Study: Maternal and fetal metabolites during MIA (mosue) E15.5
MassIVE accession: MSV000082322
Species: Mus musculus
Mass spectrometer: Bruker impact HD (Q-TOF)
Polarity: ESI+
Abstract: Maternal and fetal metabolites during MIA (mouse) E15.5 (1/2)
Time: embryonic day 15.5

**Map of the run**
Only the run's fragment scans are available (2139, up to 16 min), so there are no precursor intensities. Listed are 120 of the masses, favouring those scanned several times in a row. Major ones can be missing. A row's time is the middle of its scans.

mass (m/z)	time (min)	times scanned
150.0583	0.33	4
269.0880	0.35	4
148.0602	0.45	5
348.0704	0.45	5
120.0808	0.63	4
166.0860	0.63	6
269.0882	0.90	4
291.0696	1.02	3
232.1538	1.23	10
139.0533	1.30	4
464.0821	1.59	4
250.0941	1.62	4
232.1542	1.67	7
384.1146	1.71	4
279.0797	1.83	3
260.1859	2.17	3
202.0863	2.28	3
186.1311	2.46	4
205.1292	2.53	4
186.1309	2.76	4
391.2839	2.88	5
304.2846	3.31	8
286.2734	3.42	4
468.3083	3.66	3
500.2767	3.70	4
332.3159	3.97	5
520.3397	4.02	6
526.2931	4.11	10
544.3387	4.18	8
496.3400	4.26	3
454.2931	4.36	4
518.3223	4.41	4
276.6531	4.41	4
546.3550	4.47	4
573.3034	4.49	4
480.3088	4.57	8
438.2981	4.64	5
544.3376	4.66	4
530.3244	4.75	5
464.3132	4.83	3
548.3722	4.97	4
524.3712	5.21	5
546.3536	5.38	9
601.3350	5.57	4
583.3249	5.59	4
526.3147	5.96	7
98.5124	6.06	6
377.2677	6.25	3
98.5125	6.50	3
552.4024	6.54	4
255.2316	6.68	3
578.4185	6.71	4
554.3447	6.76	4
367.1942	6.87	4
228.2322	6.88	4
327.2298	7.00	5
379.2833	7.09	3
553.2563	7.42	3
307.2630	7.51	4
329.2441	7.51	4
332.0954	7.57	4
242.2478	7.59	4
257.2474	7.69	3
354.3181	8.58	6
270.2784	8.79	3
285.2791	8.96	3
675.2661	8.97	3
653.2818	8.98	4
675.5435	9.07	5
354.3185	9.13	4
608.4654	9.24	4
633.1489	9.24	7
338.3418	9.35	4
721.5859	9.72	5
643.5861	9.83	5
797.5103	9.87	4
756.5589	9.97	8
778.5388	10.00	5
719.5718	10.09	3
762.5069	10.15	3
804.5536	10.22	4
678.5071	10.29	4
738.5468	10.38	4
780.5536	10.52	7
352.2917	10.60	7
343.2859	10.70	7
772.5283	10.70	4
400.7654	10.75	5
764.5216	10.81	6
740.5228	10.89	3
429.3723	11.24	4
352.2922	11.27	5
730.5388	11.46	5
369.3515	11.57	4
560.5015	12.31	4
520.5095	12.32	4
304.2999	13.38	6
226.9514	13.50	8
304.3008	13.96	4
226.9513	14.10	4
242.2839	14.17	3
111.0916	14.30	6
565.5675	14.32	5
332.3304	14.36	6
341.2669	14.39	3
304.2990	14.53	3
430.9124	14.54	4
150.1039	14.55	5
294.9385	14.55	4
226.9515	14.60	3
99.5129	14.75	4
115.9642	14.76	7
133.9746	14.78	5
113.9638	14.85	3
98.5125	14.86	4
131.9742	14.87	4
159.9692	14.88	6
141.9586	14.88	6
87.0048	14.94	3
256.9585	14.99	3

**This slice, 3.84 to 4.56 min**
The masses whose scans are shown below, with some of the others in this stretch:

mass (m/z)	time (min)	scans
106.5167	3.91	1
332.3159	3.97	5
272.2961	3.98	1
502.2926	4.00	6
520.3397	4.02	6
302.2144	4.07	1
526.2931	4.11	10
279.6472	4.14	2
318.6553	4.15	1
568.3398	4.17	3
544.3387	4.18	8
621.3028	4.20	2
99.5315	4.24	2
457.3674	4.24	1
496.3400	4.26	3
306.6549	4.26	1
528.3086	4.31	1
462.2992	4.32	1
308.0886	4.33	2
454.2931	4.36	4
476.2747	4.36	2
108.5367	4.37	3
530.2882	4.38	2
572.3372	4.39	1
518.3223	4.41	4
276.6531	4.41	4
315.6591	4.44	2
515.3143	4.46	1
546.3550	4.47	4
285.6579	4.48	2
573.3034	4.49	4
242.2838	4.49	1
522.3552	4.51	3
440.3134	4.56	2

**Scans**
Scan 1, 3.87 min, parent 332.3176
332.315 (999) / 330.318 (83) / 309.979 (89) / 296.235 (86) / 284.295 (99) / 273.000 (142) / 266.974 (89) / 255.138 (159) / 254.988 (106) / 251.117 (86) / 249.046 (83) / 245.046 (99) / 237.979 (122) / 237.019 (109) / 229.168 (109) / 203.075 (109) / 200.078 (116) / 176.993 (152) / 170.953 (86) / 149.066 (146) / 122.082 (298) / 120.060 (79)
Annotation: Ion formula probably C19H42NO3+. A better scan would help confirm this.

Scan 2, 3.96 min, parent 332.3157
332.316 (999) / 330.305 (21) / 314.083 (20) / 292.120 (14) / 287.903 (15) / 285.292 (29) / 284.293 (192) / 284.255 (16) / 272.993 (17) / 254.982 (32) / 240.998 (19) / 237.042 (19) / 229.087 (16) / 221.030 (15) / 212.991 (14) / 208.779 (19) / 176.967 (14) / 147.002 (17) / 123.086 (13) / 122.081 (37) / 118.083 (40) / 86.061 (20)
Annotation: Composition C19H42NO3+; not identified further.
Fragment ions:
  m/z 332.316 C19H42NO3+ precursor
  m/z 284.293 C18H38NO+
  m/z 122.081 C4H12NO3+

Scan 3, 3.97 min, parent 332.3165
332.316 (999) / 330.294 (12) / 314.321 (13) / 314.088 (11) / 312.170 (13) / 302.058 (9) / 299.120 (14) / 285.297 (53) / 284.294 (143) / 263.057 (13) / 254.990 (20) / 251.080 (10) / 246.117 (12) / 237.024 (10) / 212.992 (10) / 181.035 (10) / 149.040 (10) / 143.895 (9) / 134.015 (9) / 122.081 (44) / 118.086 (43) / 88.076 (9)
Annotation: Ion formula probably C19H42NO3+. A better scan would help confirm this.
Fragment ions:
  m/z 332.316 C19H42NO3+ precursor
  m/z 284.294 C18H38NO+
  m/z 122.081 C4H12NO3+
  m/z 118.086 C5H12NO2+

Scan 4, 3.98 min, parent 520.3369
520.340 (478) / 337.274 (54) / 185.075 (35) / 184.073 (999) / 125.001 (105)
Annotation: C26H51NO7P+; most likely C26H50NO7P as [M+H]+. No structure assigned. Class: Glycerophospholipids. A better scan would help confirm this.
Fragment ions:
  m/z 520.340 C26H51NO7P+ precursor
  m/z 337.274 C21H37O3+
  m/z 184.073 C5H15NO4P+

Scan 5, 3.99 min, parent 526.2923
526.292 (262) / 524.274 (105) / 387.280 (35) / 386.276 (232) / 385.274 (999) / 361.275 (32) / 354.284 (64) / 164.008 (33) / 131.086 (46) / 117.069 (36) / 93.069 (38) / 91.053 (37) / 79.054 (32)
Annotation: Fragments are those of a lysophosphatidylethanolamine. Mass fits LPE 22:6, C27H44NO7P, as [M+H]+.
Fragment ions:
  m/z 526.292 C27H45NO7P+ precursor
  m/z 385.274 C25H37O3+

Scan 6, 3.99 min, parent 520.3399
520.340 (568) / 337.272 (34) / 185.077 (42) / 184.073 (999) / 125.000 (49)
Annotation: Likely the lipid LPC 18:2 (C26H50NO7P, [M+H]+).
Fragment ions:
  m/z 520.340 C26H51NO7P+ precursor
  m/z 184.073 C5H15NO4P+
  m/z 125.000 C2H6O4P+

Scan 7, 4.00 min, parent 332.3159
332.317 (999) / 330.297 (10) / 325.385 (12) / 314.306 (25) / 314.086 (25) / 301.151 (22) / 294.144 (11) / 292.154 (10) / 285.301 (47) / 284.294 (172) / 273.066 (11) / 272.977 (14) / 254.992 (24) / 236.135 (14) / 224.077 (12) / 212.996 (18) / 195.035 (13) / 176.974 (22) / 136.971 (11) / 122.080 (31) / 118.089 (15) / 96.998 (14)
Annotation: Ion formula probably C19H42NO3+.
Fragment ions:
  m/z 332.317 C19H42NO3+ precursor
  m/z 314.306 C19H40NO2+
  m/z 284.294 C18H38NO+
  m/z 122.080 C4H12NO3+

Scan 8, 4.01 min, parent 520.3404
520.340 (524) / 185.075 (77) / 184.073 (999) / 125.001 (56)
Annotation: Likely the lipid LPC 18:2 (C26H50NO7P, [M+H]+).
Fragment ions:
  m/z 520.340 C26H51NO7P+ precursor
  m/z 184.073 C5H15NO4P+

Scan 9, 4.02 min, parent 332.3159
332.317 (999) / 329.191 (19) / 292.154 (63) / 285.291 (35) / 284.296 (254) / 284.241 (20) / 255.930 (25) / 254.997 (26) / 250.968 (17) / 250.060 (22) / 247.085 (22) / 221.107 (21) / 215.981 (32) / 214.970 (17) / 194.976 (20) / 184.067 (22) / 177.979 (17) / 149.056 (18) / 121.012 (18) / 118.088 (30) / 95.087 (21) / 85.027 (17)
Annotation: No confident match or formula.

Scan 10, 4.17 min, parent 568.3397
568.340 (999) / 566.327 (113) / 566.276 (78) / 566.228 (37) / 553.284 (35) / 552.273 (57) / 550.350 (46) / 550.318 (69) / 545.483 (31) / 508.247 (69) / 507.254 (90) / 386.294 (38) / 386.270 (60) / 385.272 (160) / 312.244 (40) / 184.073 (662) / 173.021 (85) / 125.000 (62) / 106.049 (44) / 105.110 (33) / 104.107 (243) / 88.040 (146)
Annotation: Lipid: LPC 22:6 (C30H50NO7P, [M+H]+). The chain is known only by its carbons and double bonds.
Fragment ions:
  m/z 568.340 C30H51NO7P+ precursor
  m/z 386.270 C24H36NO3+
  m/z 184.073 C5H15NO4P+
  m/z 173.021 C3H10O6P+
  m/z 125.000 C2H6O4P+
  m/z 106.049 C3H8NO3+
  m/z 104.107 C5H14NO+

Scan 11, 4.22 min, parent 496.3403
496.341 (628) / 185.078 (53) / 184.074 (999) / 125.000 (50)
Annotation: Composition C24H51NO7P+; not identified further. Class: Glycerophospholipids.
Fragment ions:
  m/z 496.341 C24H51NO7P+ precursor
  m/z 184.074 C5H15NO4P+
  m/z 125.000 C2H6O4P+

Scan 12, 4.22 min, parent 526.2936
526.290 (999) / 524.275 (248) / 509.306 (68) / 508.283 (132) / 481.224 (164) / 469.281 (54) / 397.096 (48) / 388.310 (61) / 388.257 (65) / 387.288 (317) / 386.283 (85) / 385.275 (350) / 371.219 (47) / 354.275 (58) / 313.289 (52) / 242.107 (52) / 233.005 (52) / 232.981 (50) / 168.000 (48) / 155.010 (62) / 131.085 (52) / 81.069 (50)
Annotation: Level 3: LPE 22:6 | C27H44NO7P | [M+H]+.
Fragment ions:
  m/z 526.290 C27H45NO7P+ precursor
  m/z 508.283 C27H43NO6P+
  m/z 388.257 C20H39NO4P+
  m/z 387.288 C25H39O3+
  m/z 386.283 C21H41NO3P+
  m/z 313.289 C23H37+
  m/z 155.010 C3H8O5P+
  m/z 131.085 C10H11+
  m/z 81.069 C6H9+

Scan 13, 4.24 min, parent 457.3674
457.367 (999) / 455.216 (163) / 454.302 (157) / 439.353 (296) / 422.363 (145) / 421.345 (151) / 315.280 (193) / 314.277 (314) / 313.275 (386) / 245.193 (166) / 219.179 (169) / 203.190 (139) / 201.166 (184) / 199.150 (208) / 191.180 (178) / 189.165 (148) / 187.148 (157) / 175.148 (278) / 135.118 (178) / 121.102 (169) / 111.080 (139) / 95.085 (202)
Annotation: Composition C30H49O3+; not identified further.

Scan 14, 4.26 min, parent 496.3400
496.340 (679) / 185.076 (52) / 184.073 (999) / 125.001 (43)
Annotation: Composition C24H51NO7P+; not identified further. Class: Glycerophospholipids.
Fragment ions:
  m/z 496.340 C24H51NO7P+ precursor
  m/z 184.073 C5H15NO4P+

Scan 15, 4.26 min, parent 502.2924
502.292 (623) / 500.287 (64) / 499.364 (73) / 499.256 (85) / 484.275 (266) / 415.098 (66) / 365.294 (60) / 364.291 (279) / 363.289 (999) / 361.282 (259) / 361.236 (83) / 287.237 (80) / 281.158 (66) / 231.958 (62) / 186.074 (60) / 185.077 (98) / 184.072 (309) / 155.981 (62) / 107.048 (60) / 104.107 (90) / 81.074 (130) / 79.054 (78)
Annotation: Lipid: LPC 17:4 (C25H44NO7P, [M+H]+). The chain is known only by its carbons and double bonds.
Fragment ions:
  m/z 363.289 C23H39O3+
  m/z 361.236 C22H33O4+
  m/z 287.237 C20H31O+
  m/z 184.072 C5H15NO4P+
  m/z 107.048 C7H7O+
  m/z 104.107 C5H14NO+
  m/z 79.054 C6H7+

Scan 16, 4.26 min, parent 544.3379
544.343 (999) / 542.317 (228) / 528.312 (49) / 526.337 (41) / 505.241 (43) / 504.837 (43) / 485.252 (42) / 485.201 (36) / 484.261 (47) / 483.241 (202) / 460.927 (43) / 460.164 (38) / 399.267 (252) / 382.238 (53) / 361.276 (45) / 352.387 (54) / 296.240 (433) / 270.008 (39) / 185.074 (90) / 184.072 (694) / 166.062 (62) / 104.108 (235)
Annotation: lysophosphatidylcholine; LPC 20:4; C28H50NO7P; [M+H]+.
Fragment ions:
  m/z 544.343 C28H51NO7P+ precursor
  m/z 184.072 C5H15NO4P+
  m/z 166.062 C5H13NO3P+

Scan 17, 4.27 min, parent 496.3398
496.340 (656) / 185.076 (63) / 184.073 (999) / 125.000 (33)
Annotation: Composition C24H51NO7P+; not identified further. Class: Glycerophospholipids.
Fragment ions:
  m/z 496.340 C24H51NO7P+ precursor
  m/z 184.073 C5H15NO4P+

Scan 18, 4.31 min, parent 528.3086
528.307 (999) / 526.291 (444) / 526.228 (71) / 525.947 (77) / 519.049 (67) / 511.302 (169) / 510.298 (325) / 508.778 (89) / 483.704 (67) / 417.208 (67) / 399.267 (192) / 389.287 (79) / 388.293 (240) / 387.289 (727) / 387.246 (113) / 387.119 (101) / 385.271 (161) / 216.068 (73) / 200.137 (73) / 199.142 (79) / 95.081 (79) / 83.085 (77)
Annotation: Lipid: LPE 22:5 (C27H46NO7P, [M+H]+). Double-bond position and branching are not determined.
Fragment ions:
  m/z 528.307 C27H47NO7P+ precursor
  m/z 511.302 C27H46NO6P+•
  m/z 510.298 C27H45NO6P+
  m/z 387.289 C25H39O3+
  m/z 83.085 C6H11+

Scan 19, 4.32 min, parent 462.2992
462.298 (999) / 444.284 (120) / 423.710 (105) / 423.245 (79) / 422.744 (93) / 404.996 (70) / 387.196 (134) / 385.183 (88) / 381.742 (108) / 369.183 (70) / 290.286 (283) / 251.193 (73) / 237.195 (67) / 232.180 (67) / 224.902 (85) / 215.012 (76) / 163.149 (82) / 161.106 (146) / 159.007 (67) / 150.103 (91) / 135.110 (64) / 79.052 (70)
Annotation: By mass alone: 161.106 C10H13N2+.

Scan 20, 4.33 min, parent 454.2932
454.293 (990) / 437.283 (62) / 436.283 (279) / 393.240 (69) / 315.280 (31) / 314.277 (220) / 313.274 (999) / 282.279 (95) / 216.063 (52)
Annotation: Level 3: LPE 16:0 | C21H44NO7P | [M+H]+.
Fragment ions:
  m/z 454.293 C21H45NO7P+ precursor
  m/z 436.283 C21H43NO6P+
  m/z 393.240 C19H38O6P+
  m/z 313.274 C19H37O3+
  m/z 282.279 C18H36NO+
  m/z 216.063 C5H15NO6P+

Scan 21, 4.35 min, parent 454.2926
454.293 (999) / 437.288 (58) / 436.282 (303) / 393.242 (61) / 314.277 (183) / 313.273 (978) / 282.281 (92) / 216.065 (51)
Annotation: lysophosphatidylethanolamine; LPE 16:0; C21H44NO7P; [M+H]+.
Fragment ions:
  m/z 454.293 C21H45NO7P+ precursor
  m/z 436.282 C21H43NO6P+
  m/z 313.273 C19H37O3+

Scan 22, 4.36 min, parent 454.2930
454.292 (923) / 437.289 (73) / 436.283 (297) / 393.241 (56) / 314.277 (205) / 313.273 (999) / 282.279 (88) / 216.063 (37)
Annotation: Fragments are those of a lysophosphatidylethanolamine. Mass fits LPE 16:0, C21H44NO7P, as [M+H]+.
Fragment ions:
  m/z 454.292 C21H45NO7P+ precursor
  m/z 436.283 C21H43NO6P+
  m/z 393.241 C19H38O6P+
  m/z 313.273 C19H37O3+
  m/z 282.279 C18H36NO+

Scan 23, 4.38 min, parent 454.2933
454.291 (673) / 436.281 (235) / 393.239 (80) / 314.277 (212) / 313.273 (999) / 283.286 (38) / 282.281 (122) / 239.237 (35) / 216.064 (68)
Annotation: [M+H]+ of LPE 16:0, C21H44NO7P (rule-based lipid annotation).
Fragment ions:
  m/z 454.291 C21H45NO7P+ precursor
  m/z 436.281 C21H43NO6P+
  m/z 393.239 C19H38O6P+
  m/z 313.273 C19H37O3+

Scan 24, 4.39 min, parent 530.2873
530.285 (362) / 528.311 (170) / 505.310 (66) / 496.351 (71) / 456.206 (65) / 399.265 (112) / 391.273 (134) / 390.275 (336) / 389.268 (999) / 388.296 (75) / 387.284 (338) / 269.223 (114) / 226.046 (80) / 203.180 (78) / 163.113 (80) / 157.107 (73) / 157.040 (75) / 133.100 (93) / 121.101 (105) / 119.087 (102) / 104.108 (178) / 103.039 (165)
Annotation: Ion formula probably C26H45NO8P+.
Fragment ions:
  m/z 530.285 C26H45NO8P+ precursor
  m/z 399.265 C22H40O4P+
  m/z 390.275 C20H41NO4P+
  m/z 389.268 C24H37O4+
  m/z 226.046 C6H13NO6P+
  m/z 203.180 C15H23+
  m/z 133.100 C10H13+
  m/z 121.101 C9H13+
  m/z 103.039 C4H7O3+

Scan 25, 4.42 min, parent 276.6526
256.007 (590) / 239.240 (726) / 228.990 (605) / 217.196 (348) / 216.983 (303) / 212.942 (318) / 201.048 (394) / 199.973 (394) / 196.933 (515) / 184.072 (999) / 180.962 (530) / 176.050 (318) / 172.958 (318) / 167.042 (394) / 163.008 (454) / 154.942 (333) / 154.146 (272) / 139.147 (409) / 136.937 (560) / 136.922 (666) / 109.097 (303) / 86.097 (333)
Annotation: Unassigned.

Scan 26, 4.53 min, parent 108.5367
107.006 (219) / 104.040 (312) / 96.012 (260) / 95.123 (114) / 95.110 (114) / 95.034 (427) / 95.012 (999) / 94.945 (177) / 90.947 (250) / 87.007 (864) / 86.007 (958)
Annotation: Unknown.

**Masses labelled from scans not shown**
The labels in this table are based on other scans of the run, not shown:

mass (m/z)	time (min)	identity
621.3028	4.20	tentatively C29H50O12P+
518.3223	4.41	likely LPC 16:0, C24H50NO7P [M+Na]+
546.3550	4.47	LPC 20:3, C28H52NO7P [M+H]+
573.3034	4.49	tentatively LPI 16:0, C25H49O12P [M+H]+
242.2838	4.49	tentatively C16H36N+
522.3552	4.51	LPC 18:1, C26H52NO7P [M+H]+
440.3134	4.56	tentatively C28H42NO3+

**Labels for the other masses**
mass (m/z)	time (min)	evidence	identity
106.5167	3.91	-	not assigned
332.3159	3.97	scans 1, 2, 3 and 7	tentatively C19H42NO3+
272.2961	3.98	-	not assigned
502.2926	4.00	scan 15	LPC 17:4, C25H44NO7P [M+H]+
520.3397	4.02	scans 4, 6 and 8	likely LPC 18:2, C26H50NO7P [M+H]+
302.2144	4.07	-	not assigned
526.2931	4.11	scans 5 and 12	LPE 22:6, C27H44NO7P [M+H]+
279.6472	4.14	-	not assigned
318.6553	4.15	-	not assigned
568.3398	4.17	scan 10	LPC 22:6, C30H50NO7P [M+H]+
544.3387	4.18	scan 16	LPC 20:4, C28H50NO7P [M+H]+
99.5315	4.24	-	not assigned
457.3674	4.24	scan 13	probably C30H49O3+
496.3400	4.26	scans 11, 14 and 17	C24H51NO7P+
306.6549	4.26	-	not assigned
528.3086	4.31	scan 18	LPE 22:5, C27H46NO7P [M+H]+
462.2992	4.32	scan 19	not assigned
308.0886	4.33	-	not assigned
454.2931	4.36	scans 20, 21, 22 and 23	LPE 16:0, C21H44NO7P [M+H]+
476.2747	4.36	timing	probably [M+Na]+ of the molecule that gives 454.2931 (LPE 16:0)
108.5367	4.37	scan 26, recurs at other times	not assigned (perhaps background, or a peak's tail)
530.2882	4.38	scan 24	tentatively C26H45NO8P+
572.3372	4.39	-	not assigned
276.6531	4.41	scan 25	not assigned
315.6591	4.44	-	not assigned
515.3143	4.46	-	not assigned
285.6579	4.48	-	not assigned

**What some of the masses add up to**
- At 4.36 min, 2 masses probably come from one molecule, LPE 16:0 (C21H44NO7P): 454.2931 [M+H]+ and 476.2747 [M+Na]+.